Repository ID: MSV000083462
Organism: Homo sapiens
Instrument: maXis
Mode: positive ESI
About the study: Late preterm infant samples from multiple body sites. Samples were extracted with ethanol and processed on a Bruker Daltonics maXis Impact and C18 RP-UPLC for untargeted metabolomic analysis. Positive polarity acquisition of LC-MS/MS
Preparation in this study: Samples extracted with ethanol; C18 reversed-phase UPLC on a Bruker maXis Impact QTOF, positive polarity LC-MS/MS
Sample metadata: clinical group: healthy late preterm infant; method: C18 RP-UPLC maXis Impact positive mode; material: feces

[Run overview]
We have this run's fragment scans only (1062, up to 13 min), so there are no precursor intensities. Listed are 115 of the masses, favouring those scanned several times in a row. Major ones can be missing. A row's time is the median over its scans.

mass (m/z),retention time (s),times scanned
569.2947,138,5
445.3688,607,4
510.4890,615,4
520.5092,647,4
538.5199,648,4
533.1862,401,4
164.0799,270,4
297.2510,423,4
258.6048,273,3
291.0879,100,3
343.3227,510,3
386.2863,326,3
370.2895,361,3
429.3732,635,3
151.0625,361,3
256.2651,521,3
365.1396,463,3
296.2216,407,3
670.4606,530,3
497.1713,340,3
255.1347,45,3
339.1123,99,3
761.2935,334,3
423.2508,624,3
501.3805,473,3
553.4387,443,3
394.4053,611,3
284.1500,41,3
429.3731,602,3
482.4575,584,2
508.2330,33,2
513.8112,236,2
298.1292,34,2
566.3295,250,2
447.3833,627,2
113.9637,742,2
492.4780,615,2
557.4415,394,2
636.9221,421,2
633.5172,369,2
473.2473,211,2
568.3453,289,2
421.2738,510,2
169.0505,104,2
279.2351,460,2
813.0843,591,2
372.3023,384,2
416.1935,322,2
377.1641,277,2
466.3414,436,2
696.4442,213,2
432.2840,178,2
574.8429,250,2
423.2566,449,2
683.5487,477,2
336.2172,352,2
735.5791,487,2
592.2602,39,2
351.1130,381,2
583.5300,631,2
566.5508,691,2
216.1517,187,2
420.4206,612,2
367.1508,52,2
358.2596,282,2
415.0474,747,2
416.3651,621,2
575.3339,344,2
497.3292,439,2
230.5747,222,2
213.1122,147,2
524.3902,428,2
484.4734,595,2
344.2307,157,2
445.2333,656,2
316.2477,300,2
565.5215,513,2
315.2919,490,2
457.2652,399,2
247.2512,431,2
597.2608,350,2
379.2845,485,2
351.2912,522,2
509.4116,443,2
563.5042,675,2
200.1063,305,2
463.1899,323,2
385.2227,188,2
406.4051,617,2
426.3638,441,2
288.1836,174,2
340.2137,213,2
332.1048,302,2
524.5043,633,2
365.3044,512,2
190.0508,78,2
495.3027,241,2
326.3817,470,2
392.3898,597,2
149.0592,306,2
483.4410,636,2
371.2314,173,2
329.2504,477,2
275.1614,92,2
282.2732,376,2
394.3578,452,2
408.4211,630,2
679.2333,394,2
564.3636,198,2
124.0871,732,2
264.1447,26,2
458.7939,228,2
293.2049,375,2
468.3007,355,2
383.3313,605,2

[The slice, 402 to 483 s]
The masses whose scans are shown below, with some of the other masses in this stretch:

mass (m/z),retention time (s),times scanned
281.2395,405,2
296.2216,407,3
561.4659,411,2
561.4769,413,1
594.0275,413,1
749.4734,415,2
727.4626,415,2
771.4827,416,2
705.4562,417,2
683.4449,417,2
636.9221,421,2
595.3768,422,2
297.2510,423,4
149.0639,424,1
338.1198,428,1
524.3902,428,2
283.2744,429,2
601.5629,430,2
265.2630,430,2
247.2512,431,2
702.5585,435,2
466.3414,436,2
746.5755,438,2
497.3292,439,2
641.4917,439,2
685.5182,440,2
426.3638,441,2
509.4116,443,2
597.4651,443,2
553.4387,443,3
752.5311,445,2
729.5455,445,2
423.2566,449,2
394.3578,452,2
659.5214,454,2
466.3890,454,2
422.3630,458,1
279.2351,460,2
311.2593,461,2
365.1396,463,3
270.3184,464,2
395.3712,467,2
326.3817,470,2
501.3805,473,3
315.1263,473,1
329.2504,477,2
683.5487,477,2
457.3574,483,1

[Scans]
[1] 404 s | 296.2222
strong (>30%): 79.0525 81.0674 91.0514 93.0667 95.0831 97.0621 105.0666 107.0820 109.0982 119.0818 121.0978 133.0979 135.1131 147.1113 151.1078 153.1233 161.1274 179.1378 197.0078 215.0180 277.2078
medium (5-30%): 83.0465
Composition C17H30NO3+; not identified further. Much of the strong signal is not assigned to this ion.

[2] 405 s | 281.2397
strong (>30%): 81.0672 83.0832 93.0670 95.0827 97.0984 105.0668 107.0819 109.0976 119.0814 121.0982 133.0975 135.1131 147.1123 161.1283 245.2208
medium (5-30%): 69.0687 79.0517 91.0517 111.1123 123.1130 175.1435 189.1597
Small ions: 69.0687 C5H9+. Formula: undetermined. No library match.

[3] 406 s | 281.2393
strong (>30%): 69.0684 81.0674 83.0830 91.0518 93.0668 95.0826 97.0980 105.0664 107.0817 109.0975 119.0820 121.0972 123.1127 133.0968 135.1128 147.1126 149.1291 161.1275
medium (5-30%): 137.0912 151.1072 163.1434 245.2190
Neutral losses: 2 H2O to 245.2190. Small ions: 69.0684 C5H9+. Formula: undetermined. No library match.

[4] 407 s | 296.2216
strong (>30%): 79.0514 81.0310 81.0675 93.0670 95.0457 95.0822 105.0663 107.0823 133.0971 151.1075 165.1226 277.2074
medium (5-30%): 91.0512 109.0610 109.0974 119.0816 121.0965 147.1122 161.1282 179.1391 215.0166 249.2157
Composition C17H30NO3+; not identified further. This scan alone may not settle the call. Much of the strong signal is not assigned to this ion.

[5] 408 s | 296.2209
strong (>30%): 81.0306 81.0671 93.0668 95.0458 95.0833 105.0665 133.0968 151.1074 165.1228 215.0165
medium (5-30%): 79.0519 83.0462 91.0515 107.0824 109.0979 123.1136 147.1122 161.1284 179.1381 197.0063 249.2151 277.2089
Best ion formula, uncertain: C17H30NO3+. This scan alone may not settle the call. Much of the strong signal is not assigned to this ion.

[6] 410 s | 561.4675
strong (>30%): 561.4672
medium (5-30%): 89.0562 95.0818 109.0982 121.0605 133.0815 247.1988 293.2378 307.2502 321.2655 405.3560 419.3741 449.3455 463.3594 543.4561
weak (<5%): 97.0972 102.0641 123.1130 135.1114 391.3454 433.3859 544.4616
Neutral losses: H2O to 543.4561. Small ions: 135.1114 C5H15N2O2+. Formula: undetermined. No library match.

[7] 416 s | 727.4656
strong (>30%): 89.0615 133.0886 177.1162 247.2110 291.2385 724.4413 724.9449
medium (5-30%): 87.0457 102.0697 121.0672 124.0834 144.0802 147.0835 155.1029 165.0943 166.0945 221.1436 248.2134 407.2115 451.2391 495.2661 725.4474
Best ion formula, uncertain: C37H68NaO12+. Another ion of the same compound would help confirm this.

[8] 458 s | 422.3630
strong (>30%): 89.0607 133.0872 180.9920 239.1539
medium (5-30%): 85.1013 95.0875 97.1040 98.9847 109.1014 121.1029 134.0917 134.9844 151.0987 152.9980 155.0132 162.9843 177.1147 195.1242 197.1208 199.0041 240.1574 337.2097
Small ions: 121.1029 C9H13+, 95.0875 C7H11+, 89.0607 C4H9O2+, 85.1013 C6H13+. Possible markers: 89.0607 (polyethylene glycol unit). Formula: undetermined. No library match.

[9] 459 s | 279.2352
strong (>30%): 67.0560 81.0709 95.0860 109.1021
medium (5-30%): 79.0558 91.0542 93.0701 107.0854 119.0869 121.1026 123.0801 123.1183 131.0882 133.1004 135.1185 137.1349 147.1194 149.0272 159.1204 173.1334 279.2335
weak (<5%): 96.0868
Probably FA 18:3, C18H30O2, as [M+H]+.
Peak formulas, by exact mass:
- 279.2335 C18H31O2+ (precursor)
- 135.1185 C10H15+
- 133.1004 C10H13+
- 123.1183 C9H15+
- 123.0801 C8H11O+
- 121.1026 C9H13+
- 119.0869 C9H11+
- 109.1021 C8H13+
- 107.0854 C8H11+
- 95.0860 C7H11+
- 93.0701 C7H9+
- 91.0542 C7H7+
- 81.0709 C6H9+
- 79.0558 C6H7+
- 67.0560 C5H7+

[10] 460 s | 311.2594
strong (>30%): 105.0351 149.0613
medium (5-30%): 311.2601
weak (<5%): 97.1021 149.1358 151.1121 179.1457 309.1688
Formula candidates: C19H35O3+, score 0.77. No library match.

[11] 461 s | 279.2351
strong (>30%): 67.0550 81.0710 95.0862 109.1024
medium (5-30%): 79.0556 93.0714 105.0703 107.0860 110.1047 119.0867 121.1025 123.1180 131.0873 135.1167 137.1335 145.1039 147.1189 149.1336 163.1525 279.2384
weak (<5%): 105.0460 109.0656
Probably FA 18:3, C18H30O2, as [M+H]+.
Peak formulas, by exact mass:
- 149.1336 C11H17+
- 147.1189 C11H15+
- 137.1335 C10H17+
- 135.1167 C10H15+
- 131.0873 C10H11+
- 123.1180 C9H15+
- 121.1025 C9H13+
- 119.0867 C9H11+
- 109.1024 C8H13+
- 109.0656 C7H9O+
- 107.0860 C8H11+
- 105.0703 C8H9+
- 95.0862 C7H11+
- 93.0714 C7H9+
- 81.0710 C6H9+
- 79.0556 C6H7+
- 67.0550 C5H7+

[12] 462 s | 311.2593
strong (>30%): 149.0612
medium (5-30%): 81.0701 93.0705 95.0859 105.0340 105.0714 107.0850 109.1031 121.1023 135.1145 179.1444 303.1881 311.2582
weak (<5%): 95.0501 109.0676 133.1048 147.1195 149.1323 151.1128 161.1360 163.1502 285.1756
Best ion formula, uncertain: C19H35O3+. Another ion of the same compound would help confirm this.

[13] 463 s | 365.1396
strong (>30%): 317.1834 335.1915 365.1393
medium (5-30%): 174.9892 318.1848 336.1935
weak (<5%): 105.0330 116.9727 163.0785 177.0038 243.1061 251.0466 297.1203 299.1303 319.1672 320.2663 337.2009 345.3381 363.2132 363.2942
Best ion formula, uncertain: C20H22NaO5+. This scan alone may not settle the call. Much of the strong signal is not assigned to this ion.

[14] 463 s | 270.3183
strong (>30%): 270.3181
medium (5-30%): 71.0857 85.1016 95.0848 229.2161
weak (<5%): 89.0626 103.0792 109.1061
Best ion formula, uncertain: C18H40N+. This scan alone may not settle the call.

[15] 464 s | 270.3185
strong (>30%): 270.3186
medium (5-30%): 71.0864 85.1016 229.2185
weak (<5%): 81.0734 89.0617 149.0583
Composition C18H40N+; not identified further. Likely class: Organonitrogen compounds. This scan alone may not settle the call.
Peak formulas, by exact mass:
- 270.3186 C18H40N+ (precursor)
- 85.1016 C6H13+
- 71.0864 C5H11+

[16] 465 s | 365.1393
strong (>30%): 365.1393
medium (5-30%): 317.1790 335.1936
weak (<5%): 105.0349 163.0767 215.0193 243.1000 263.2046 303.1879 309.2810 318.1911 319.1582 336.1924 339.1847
Best ion formula, uncertain: C20H22NaO5+. This scan alone may not settle the call.

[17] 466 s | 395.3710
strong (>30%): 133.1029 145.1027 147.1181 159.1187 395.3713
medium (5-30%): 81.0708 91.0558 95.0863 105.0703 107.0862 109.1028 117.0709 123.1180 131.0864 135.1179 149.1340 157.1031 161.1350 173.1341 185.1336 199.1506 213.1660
Ion C29H47+, likely [M+H-2H2O]+ of C29H50O2; structure open. Likely class: Steroids and steroid derivatives.
Peak formulas, by exact mass:
- 395.3713 C29H47+ (precursor)
- 213.1660 C16H21+
- 199.1506 C15H19+
- 185.1336 C14H17+
- 173.1341 C13H17+
- 159.1187 C12H15+
- 157.1031 C12H13+
- 149.1340 C11H17+
- 147.1181 C11H15+
- 145.1027 C11H13+
- 135.1179 C10H15+
- 133.1029 C10H13+
- 131.0864 C10H11+
- 123.1180 C9H15+
- 117.0709 C9H9+
- 109.1028 C8H13+
- 107.0862 C8H11+
- 105.0703 C8H9+
- 95.0863 C7H11+
- 91.0558 C7H7+
- 81.0708 C6H9+

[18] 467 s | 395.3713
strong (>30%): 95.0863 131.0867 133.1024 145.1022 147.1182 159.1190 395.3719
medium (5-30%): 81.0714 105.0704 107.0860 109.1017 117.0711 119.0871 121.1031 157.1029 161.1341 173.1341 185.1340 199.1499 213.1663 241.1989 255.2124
Ion C29H47+, likely [M+H-2H2O]+ of C29H50O2; structure open. Likely class: Steroids and steroid derivatives.
Peak formulas, by exact mass:
- 395.3719 C29H47+ (precursor)
- 255.2124 C19H27+
- 213.1663 C16H21+
- 199.1499 C15H19+
- 185.1340 C14H17+
- 173.1341 C13H17+
- 161.1341 C12H17+
- 159.1190 C12H15+
- 157.1029 C12H13+
- 147.1182 C11H15+
- 145.1022 C11H13+
- 133.1024 C10H13+
- 131.0867 C10H11+
- 121.1031 C9H13+
- 119.0871 C9H11+
- 117.0711 C9H9+
- 109.1017 C8H13+
- 107.0860 C8H11+
- 105.0704 C8H9+
- 95.0863 C7H11+
- 81.0714 C6H9+

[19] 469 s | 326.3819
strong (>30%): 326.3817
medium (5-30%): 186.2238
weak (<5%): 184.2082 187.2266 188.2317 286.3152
[M]+ of C22H48N; a weak lead is Didecyl-dimethylammonium, CCCCCCCCCC[N+](C)(C)CCCCCCCCCC or something close to it. This scan alone may not settle the call.
Peak formulas, by exact mass:
- 326.3817 C22H48N+ (precursor)
- 186.2238 C12H28N+
- 184.2082 C12H26N+

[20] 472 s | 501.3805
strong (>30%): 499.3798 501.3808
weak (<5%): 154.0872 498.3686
Best ion formula, uncertain: C26H54NaO7+. Another ion of the same compound would help confirm this.

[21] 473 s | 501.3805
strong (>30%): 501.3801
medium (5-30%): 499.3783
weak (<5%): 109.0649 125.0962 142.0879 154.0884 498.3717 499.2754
Best ion formula, uncertain: C26H54NaO7+. Another ion of the same compound would help confirm this.

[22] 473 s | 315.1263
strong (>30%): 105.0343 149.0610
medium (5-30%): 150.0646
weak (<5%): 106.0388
[M+H]+ of C18H18O5; probably Diethylene glycol dibenzoate, O=C(OCCOCCOC(=O)c1ccccc1)c1ccccc1 or a near isomer.
Chance of each structure for C18H18O5 [M+H]+:
- 45% Diethylene glycol dibenzoate, O=C(OCCOCCOC(=O)c1ccccc1)c1ccccc1
- 55% something else
Peak formulas, by exact mass:
- 149.0610 C9H9O2+
- 105.0343 C7H5O+

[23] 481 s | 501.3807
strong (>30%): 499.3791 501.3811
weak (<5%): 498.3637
Best ion formula, uncertain: C26H54NaO7+. Another ion of the same compound would help confirm this.

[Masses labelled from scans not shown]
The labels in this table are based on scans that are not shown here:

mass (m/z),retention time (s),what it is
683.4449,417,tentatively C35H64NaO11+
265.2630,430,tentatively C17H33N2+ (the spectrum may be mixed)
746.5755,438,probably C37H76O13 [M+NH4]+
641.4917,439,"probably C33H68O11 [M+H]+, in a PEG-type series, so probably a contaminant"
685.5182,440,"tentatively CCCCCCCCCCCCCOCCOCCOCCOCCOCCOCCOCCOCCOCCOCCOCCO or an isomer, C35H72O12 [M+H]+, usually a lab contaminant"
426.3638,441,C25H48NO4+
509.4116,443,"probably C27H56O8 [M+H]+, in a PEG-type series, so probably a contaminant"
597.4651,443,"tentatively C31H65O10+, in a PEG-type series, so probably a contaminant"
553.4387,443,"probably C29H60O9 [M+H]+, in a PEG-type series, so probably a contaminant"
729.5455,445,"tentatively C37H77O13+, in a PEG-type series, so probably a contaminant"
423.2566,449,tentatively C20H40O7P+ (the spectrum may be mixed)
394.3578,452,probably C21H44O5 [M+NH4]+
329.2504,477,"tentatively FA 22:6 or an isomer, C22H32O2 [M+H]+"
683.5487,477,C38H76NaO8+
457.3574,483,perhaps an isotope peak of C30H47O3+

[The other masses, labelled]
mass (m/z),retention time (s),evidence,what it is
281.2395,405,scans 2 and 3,unassigned
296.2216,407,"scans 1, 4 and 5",probably C17H30NO3+ (the spectrum may be mixed)
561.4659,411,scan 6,unassigned
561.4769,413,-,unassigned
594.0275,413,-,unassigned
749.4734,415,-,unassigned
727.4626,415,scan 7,tentatively C37H68NaO12+
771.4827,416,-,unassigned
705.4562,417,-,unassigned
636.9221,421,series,"probably an ethoxylated polymer, one of a series 44.026 Da apart in neutral mass"
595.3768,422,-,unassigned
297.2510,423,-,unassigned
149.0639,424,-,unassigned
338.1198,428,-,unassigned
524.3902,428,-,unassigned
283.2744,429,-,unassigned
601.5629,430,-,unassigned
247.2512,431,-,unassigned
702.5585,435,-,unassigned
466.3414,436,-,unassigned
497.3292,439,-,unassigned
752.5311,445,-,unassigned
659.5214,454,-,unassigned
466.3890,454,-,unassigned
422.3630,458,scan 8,unassigned
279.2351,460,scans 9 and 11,"likely FA 18:3, C18H30O2 [M+H]+"
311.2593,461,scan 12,tentatively C19H35O3+
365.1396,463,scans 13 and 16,tentatively C20H22NaO5+ (the spectrum may be mixed)
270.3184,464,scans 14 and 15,tentatively C18H40N+
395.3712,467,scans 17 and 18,probably C29H50O2 [M+H-2H2O]+
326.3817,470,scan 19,"tentatively Didecyl-dimethylammonium or an isomer, C22H48N [M]+, usually a lab contaminant"
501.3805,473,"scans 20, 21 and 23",tentatively C26H54NaO7+
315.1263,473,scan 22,"likely Diethylene glycol dibenzoate or an isomer, C18H18O5 [M+H]+, usually a lab contaminant"